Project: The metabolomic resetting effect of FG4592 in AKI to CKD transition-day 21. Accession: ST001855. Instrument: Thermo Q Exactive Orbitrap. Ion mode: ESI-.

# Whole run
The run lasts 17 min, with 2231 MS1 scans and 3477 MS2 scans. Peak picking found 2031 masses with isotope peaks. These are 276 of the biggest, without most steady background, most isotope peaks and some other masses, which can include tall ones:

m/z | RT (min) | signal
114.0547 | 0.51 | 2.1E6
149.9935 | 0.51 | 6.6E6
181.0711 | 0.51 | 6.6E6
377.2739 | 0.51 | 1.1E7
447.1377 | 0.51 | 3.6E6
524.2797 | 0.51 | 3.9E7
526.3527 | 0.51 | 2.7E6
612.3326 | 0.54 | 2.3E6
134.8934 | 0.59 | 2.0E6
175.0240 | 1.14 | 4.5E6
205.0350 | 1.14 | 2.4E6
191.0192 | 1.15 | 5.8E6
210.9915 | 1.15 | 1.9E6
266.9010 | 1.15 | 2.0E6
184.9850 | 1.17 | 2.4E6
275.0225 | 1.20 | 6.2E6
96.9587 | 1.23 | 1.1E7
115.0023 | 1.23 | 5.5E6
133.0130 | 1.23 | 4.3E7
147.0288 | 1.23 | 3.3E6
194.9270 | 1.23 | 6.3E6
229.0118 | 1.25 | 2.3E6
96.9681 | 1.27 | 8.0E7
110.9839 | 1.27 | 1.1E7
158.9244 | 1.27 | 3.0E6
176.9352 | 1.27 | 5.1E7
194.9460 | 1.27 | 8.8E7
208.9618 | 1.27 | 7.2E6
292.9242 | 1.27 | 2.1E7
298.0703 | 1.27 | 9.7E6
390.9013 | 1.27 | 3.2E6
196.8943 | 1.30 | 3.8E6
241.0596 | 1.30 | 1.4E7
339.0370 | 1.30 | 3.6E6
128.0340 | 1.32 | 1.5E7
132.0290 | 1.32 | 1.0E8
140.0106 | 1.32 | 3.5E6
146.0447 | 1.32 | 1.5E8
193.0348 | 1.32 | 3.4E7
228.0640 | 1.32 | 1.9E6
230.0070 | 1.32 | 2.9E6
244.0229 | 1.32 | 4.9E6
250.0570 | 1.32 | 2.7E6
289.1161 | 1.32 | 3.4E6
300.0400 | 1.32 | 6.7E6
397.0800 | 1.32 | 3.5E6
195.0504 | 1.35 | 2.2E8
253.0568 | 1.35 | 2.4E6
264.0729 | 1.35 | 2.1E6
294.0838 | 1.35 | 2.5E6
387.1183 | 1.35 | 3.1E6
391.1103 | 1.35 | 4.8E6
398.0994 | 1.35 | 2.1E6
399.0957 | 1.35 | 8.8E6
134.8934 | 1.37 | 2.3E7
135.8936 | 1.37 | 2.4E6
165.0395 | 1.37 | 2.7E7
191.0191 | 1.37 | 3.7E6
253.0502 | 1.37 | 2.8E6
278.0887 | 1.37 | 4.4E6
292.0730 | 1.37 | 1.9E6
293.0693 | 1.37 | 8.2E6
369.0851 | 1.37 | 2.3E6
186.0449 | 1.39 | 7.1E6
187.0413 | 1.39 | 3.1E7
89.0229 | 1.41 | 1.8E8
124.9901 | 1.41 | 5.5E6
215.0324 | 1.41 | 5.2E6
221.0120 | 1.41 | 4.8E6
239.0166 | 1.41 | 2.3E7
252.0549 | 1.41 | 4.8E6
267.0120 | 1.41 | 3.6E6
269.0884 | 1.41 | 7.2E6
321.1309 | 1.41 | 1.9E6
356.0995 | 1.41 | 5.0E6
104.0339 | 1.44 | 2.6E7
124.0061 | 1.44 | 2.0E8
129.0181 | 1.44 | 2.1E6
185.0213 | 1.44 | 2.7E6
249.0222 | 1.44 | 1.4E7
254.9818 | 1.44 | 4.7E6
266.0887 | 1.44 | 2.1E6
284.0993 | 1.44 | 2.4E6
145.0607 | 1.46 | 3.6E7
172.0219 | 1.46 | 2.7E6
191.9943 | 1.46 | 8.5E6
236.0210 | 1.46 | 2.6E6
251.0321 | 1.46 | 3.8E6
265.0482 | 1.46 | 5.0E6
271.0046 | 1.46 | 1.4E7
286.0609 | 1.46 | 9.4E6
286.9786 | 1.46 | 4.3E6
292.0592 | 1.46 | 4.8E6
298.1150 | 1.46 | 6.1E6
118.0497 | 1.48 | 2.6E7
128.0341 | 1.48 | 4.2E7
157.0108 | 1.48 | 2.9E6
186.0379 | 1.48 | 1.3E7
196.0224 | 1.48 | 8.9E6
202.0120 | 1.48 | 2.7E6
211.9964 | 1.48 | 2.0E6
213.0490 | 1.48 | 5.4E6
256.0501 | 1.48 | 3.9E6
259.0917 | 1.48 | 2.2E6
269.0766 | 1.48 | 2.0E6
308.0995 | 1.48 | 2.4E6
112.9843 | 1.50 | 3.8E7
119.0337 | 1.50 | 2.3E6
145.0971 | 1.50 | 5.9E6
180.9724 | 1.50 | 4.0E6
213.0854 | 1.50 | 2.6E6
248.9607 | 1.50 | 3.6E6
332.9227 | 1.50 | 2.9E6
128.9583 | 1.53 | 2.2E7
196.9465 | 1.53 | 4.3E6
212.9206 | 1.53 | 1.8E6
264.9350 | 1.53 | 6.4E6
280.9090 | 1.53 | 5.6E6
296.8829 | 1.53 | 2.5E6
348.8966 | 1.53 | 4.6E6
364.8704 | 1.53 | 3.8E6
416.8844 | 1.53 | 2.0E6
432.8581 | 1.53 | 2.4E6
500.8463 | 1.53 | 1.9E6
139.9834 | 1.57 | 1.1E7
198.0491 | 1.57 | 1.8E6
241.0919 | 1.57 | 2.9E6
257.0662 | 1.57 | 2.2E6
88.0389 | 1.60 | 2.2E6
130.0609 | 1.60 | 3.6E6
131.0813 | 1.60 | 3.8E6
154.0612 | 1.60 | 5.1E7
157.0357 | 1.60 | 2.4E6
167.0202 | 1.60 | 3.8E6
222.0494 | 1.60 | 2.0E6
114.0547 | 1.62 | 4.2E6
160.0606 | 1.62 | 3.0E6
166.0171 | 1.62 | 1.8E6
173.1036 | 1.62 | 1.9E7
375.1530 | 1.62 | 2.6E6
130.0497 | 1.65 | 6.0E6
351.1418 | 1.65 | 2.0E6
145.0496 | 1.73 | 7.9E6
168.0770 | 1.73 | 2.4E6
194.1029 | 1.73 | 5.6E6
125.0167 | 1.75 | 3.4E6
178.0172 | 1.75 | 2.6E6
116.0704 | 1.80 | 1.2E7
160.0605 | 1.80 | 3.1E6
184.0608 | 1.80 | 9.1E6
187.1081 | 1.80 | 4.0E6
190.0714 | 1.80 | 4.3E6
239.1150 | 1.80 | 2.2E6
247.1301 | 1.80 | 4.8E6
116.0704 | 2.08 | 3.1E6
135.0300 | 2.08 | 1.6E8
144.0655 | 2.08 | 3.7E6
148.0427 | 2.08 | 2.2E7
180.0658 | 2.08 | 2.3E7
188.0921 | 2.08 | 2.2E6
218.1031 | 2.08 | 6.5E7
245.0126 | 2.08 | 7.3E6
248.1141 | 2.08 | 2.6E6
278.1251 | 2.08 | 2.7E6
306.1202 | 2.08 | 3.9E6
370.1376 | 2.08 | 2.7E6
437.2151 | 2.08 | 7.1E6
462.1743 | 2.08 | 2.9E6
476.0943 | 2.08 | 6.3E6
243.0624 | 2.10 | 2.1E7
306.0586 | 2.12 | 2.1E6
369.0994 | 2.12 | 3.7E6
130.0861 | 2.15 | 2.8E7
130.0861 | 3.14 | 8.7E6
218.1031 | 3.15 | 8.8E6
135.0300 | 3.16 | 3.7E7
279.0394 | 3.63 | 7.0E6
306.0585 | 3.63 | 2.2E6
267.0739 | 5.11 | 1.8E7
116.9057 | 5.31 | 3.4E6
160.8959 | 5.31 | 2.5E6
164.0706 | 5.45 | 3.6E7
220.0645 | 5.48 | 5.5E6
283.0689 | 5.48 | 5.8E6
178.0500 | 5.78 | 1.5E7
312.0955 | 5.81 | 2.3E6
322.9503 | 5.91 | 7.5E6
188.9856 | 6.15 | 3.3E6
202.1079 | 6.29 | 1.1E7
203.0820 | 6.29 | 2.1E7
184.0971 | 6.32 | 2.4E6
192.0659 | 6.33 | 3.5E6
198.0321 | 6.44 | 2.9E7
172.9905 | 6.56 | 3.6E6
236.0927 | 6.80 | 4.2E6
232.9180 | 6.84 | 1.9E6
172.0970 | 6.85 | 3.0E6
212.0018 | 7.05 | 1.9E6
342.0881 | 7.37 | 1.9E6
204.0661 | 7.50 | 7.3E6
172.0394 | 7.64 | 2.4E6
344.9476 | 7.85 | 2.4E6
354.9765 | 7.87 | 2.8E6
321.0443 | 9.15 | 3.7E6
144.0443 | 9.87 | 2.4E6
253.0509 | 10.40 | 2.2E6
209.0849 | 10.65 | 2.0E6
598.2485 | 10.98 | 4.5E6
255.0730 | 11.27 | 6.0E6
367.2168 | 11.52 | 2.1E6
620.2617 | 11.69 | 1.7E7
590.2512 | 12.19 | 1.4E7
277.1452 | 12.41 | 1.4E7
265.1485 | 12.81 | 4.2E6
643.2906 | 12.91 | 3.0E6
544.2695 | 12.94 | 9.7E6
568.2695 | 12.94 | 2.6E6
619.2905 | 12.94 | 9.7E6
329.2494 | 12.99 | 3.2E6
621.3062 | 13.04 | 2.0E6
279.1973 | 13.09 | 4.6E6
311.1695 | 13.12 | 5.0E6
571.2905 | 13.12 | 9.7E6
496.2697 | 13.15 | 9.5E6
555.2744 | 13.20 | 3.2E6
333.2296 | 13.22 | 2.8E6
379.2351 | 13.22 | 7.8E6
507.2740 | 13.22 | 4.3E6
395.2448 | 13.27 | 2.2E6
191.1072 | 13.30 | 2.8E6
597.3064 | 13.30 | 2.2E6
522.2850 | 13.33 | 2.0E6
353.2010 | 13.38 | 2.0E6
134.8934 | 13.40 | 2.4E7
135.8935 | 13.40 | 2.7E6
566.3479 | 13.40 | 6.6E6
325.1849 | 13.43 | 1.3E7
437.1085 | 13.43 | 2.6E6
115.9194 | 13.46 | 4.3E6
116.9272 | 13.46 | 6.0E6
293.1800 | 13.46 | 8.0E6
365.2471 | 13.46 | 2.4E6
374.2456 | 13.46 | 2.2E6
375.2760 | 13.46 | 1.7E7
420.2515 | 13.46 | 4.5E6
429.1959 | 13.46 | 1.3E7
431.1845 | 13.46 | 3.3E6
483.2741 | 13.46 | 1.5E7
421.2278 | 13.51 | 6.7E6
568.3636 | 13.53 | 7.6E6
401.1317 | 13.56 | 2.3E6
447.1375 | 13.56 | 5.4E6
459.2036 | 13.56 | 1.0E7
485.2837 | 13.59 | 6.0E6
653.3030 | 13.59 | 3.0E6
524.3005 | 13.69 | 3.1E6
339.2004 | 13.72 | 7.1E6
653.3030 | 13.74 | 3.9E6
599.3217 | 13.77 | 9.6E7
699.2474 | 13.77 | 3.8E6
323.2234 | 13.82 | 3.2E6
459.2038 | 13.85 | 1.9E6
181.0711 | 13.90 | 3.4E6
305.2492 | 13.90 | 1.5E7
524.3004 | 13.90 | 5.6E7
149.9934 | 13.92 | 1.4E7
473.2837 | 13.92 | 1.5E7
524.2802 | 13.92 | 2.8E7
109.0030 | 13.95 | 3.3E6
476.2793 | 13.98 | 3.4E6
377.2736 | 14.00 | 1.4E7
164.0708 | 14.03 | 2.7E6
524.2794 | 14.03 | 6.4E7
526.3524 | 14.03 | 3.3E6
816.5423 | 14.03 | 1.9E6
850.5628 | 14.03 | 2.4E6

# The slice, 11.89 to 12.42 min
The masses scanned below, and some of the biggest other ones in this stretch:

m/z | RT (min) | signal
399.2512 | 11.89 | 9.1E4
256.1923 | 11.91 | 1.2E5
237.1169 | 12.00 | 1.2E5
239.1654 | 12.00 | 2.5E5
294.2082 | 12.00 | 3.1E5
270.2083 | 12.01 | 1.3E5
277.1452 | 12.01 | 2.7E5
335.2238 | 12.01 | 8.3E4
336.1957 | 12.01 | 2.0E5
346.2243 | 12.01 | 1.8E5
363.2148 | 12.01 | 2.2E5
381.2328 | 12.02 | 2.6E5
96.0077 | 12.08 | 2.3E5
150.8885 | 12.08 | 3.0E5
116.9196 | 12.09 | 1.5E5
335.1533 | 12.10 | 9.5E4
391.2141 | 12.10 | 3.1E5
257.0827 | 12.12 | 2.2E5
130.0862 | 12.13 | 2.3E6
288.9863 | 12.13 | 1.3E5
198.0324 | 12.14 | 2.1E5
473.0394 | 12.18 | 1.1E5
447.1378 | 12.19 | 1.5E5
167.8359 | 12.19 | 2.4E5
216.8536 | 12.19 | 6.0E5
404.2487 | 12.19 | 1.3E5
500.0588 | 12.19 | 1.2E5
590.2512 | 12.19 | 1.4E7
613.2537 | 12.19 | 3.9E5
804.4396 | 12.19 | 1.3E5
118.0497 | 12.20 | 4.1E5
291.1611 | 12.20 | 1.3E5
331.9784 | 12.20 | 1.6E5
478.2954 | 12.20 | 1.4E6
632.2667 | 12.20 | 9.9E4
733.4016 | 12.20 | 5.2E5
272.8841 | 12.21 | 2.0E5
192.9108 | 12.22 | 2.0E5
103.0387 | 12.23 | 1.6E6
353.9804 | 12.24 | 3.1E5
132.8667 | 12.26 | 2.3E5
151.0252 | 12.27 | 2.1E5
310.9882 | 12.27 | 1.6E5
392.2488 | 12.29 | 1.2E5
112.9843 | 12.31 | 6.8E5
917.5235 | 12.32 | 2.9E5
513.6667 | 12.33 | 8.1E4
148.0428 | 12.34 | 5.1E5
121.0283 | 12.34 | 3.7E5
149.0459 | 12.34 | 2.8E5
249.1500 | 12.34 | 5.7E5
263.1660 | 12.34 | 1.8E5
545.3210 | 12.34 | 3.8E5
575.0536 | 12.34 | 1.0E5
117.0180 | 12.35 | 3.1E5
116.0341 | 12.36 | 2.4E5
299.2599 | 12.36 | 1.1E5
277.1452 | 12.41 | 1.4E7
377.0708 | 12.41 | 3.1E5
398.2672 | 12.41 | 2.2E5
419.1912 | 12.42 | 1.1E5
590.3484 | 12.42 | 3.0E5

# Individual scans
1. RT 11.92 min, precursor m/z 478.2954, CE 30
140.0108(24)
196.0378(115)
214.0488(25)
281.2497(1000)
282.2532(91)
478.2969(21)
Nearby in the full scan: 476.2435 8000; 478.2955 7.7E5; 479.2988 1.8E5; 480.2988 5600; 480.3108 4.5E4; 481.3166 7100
Composition C23H45NO7P-; not identified further.

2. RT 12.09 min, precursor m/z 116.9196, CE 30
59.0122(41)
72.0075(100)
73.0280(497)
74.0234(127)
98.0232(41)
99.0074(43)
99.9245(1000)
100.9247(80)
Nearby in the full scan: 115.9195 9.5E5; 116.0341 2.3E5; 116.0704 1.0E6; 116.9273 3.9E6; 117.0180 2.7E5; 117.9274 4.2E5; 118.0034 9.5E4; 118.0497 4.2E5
Not annotated. The spectrum may be mixed.

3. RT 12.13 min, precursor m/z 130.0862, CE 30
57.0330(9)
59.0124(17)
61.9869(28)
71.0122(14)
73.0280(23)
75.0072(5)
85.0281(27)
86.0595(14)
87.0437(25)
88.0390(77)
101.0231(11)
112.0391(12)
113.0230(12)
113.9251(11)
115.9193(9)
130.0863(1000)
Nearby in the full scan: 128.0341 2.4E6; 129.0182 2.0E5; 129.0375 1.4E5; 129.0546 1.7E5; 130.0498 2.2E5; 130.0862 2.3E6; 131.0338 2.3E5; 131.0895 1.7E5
Composition C6H12NO2-; not identified further.
Peak formulas, by exact mass:
- m/z 57.0330 C3H5O- (loss of C3H7NO)
- m/z 59.0124 C2H3O2- (loss of C4H9N)
- m/z 71.0122 C3H3O2- (loss of C3H9N)
- m/z 73.0280 C3H5O2- (loss of C3H7N)
- m/z 85.0281 C4H5O2- (loss of C2H7N)
- m/z 86.0595 C4H8NO- (loss of C2H4O)
- m/z 87.0437 C4H7O2- (loss of C2H5N)
- m/z 88.0390 C3H6NO2- (loss of C3H6)
- m/z 130.0863 C6H12NO2- precursor

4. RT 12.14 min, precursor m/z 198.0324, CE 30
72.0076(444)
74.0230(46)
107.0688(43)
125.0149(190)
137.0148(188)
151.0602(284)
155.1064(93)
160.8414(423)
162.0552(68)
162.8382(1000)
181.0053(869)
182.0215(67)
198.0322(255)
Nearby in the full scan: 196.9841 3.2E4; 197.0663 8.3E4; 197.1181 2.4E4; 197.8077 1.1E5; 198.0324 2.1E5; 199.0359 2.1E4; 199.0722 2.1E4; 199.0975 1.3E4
C9H9ClNO2-; most likely C9H10ClNO2 as [M-H]-. No structure assigned.

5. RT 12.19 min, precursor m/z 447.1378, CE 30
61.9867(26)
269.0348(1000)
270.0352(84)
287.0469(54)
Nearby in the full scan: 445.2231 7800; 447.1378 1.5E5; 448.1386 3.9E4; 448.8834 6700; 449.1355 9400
Tentative formulas, best first: C14H28N2O12P-, score 0.10.

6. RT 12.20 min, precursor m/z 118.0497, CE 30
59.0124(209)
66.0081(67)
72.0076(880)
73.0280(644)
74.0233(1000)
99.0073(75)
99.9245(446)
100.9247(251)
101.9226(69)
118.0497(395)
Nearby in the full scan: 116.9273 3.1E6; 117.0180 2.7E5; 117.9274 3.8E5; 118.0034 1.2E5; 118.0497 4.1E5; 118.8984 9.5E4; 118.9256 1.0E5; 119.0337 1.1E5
C4H8NO3-; most likely C4H9NO3 as [M-H]-. No structure assigned.
Structure candidates for C4H9NO3 [M-H]-, most likely first:
- threonine, CC(O)C(N)C(=O)O (0.23)
- O-methylserine, COCC(N)C(=O)O (0.15)
- 1-nitrosobutane-2,3-diol, CC(O)C(O)CN=O (0.03)
- not listed (0.59)
Peak formulas, by exact mass:
- m/z 59.0124 C2H3O2- (loss of C2H5NO)
- m/z 72.0076 C2H2NO2- (loss of C2H6O)
- m/z 73.0280 C3H5O2- (loss of CH3NO)
- m/z 74.0233 C2H4NO2- (loss of C2H4O)
- m/z 118.0497 C4H8NO3- precursor

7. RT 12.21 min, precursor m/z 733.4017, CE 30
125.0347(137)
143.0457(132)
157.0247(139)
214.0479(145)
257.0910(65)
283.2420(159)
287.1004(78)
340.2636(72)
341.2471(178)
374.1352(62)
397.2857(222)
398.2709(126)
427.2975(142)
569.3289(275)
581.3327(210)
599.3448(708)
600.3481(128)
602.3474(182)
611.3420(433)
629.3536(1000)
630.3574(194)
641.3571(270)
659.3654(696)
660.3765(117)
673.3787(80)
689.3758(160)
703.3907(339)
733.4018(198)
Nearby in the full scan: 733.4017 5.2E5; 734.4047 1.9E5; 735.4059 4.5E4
Mass differences fit CH2O to 703.3907. Tentative formulas, best first: C42H57N2O9-, score 0.13.

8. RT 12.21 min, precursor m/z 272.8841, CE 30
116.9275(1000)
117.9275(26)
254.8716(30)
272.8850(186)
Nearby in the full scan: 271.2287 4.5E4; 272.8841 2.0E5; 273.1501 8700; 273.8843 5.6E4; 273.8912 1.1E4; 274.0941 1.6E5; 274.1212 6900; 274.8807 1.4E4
Reads as inorganic or metal-containing ion.

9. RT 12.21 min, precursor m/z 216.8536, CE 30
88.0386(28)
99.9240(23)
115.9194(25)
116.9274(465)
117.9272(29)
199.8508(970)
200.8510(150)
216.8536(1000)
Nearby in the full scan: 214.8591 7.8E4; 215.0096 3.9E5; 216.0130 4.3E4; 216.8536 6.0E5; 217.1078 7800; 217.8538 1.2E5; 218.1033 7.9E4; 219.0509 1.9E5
Reads as inorganic or metal-containing ion.

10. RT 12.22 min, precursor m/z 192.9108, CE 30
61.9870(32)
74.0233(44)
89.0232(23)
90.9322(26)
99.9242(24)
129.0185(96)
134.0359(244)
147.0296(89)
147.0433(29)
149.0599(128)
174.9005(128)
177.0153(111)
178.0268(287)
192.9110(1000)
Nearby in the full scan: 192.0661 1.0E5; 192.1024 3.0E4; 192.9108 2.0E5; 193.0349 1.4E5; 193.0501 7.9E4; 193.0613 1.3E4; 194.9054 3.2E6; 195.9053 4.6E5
Mass differences fit H2O to 174.9005. The spectrum may be mixed.

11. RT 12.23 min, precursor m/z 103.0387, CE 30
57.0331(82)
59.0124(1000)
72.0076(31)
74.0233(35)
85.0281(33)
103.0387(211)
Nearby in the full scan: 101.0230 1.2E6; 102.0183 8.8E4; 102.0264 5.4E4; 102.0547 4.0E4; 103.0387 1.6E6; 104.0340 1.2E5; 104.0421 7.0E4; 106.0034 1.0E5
Composition C4H7O3-; not identified further.
Peak formulas, by exact mass:
- m/z 57.0331 C3H5O- (loss of CH2O2)
- m/z 59.0124 C2H3O2- (loss of C2H4O)
- m/z 103.0387 C4H7O3- precursor

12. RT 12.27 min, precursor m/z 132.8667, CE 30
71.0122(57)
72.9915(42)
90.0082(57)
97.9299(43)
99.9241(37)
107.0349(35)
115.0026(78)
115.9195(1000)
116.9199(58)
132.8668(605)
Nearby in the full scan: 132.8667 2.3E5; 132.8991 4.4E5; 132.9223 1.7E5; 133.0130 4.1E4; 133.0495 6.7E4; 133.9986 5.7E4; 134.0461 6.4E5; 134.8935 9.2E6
No confident match or formula. The spectrum may be mixed.

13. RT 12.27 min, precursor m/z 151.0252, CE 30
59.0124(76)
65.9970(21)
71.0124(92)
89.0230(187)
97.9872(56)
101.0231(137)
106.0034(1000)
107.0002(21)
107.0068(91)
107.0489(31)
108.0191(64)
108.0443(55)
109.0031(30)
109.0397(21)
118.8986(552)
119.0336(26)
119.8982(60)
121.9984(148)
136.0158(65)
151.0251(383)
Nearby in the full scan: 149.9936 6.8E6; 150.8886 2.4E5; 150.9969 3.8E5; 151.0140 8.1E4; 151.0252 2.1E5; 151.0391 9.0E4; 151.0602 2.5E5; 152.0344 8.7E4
Mass differences fit CH3NO to 106.0034. Fragments with one fitting formula: 89.0230 C3H5O3-, 71.0124 C3H3O2-, 59.0124 C2H3O2-. The spectrum may be mixed.

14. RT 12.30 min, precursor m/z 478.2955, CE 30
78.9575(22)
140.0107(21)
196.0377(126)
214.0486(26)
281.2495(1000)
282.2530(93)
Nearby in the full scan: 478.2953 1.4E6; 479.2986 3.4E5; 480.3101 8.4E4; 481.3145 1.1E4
Composition C23H45NO7P-; not identified further.

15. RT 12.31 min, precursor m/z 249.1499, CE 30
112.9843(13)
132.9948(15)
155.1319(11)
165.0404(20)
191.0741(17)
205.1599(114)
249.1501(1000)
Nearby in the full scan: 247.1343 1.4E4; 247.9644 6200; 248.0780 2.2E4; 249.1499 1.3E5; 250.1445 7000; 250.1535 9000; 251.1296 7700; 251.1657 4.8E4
Mass differences fit CO2 to 205.1599. Tentative formulas, best first: C15H21O3-, score 0.33; C12H25O3S-, score 0.23.

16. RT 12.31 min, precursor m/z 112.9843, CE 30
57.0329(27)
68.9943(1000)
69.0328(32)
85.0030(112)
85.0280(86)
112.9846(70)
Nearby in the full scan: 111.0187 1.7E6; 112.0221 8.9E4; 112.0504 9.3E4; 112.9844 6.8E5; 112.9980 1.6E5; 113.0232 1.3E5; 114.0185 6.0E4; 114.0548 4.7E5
Likely Trifluoroacetic acid, O=C(O)C(F)(F)F (C2HF3O2, [M-H]-). Class: Carboxylic acids and derivatives.
Structure candidates for C2HF3O2 [M-H]-, most likely first:
- Trifluoroacetic acid, O=C(O)C(F)(F)F (0.81)
- not listed (0.19)
Peak formulas, by exact mass:
- m/z 68.9943 CF3- (loss of CO2)
- m/z 112.9846 C2F3O2- precursor

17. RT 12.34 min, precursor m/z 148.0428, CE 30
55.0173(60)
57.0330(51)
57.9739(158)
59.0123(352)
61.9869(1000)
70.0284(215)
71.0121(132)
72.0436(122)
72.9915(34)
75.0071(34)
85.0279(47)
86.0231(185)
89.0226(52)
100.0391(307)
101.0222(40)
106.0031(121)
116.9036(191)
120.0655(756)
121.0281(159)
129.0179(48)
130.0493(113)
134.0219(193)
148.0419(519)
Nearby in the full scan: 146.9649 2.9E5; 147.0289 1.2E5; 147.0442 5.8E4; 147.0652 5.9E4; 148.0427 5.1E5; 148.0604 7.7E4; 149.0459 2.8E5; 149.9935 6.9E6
Mass differences fit CH4S to 100.0391. Fragments with one fitting formula: 86.0231 C3H4NO2-, 72.0436 C3H6NO-, 71.0121 C3H3O2-, 70.0284 C3H4NO-, 59.0123 C2H3O2-, 57.0330 C3H5O-, 55.0173 C3H3O-.

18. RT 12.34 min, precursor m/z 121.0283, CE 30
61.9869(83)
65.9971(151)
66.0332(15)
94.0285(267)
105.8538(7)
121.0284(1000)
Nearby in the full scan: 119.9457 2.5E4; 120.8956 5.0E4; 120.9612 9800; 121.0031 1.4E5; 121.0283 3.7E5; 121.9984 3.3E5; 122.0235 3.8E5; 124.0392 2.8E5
Tentative composition C7H5O2-.

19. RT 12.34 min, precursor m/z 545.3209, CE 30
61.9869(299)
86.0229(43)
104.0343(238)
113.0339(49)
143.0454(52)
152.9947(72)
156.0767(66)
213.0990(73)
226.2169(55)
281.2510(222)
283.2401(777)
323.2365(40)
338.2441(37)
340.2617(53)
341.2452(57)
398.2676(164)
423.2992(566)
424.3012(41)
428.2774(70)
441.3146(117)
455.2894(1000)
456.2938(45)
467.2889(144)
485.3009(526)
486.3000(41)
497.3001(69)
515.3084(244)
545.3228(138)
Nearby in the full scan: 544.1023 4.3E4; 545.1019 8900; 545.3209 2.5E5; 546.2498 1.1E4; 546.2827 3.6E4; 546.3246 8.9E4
Mass differences fit CH2O to 515.3084, C2H4O2 to 485.3009. Fragments with one fitting formula: 104.0343 C3H6NO3-. Tentative formulas, best first: C30H45N2O7-, score 0.20.

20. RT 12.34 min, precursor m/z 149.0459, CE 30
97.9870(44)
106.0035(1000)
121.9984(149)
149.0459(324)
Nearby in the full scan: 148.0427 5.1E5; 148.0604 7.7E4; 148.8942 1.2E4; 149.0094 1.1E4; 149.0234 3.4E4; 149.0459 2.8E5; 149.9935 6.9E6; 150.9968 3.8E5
Tentative formulas, best first: C6H5N4O-, score 0.82.

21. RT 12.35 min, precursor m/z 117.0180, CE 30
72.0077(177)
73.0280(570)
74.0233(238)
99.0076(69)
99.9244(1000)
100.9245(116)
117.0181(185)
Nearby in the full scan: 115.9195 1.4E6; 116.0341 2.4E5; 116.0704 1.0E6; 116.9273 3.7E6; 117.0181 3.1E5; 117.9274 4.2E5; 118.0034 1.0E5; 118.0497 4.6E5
[M-H]- of C4H6O4; best candidate, uncertain: Succinic acid, O=C(O)CCC(=O)O. The spectrum may be mixed.

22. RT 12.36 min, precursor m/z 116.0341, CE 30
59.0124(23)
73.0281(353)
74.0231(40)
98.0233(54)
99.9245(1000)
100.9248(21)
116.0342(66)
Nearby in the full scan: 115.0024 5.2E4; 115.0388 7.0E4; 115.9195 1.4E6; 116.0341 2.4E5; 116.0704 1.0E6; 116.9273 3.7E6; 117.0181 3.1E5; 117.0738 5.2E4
C4H6NO3-; most likely C4H7NO3 as [M-H]-. No structure assigned. The spectrum may be mixed.

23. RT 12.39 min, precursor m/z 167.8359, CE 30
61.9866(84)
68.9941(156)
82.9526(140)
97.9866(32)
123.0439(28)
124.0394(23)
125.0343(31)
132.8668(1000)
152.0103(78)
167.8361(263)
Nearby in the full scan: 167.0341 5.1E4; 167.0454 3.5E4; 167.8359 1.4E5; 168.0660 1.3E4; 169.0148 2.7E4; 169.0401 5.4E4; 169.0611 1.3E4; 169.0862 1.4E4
Reads as inorganic or metal-containing ion.

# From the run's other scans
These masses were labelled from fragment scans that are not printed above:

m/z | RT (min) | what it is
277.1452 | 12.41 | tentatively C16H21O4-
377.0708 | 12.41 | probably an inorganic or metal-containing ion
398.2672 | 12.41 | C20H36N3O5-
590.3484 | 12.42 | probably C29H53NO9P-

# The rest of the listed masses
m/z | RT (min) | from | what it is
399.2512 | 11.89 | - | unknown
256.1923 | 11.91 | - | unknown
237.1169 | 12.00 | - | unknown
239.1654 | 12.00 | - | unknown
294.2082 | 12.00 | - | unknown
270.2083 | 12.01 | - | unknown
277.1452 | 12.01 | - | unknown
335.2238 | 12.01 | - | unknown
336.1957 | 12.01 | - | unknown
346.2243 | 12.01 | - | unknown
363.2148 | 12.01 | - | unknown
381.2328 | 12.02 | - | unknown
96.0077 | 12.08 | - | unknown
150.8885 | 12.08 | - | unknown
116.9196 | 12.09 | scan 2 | unknown
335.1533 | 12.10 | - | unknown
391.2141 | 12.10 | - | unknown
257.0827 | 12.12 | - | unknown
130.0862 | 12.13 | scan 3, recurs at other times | C6H12NO2- (perhaps background, or a peak's tail)
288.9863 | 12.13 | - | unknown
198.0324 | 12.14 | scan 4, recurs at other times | probably C9H10ClNO2 [M-H]- (perhaps background, or a peak's tail)
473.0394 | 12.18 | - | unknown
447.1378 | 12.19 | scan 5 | unknown
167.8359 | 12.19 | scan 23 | probably an inorganic or metal-containing ion
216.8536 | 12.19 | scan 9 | probably an inorganic or metal-containing ion
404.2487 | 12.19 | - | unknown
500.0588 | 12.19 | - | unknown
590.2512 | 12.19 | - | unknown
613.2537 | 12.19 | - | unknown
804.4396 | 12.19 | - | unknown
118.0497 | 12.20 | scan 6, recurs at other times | probably C4H9NO3 [M-H]- (perhaps background, or a peak's tail)
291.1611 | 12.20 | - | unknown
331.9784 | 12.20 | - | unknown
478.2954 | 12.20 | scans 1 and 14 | probably C23H45NO7P-
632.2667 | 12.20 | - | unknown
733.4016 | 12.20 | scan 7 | unknown
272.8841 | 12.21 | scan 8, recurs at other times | probably an inorganic or metal-containing ion (perhaps background, or a peak's tail)
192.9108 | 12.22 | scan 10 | unknown
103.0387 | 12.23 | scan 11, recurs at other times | C4H7O3- (perhaps background, or a peak's tail)
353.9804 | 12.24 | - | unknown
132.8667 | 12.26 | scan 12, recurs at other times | unknown (perhaps background, or a peak's tail)
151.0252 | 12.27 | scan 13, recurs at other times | unknown (perhaps background, or a peak's tail)
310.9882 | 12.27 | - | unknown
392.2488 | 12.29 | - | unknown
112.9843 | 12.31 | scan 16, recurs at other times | likely Trifluoroacetic acid, C2HF3O2 [M-H]-, usually a lab contaminant (perhaps background, or a peak's tail)
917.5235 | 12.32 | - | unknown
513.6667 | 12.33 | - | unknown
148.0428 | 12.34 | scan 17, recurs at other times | unknown (perhaps background, or a peak's tail)
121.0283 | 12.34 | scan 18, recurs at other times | tentatively C7H5O2- (perhaps background, or a peak's tail)
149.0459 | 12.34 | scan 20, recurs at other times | unknown (perhaps background, or a peak's tail)
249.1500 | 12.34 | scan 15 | unknown
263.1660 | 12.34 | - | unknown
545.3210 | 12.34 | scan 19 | unknown
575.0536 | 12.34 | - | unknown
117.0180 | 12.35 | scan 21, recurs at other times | tentatively Succinic acid, C4H6O4 [M-H]- (the spectrum may be mixed) (perhaps background, or a peak's tail)
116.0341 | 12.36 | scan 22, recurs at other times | probably C4H7NO3 [M-H]- (the spectrum may be mixed) (perhaps background, or a peak's tail)
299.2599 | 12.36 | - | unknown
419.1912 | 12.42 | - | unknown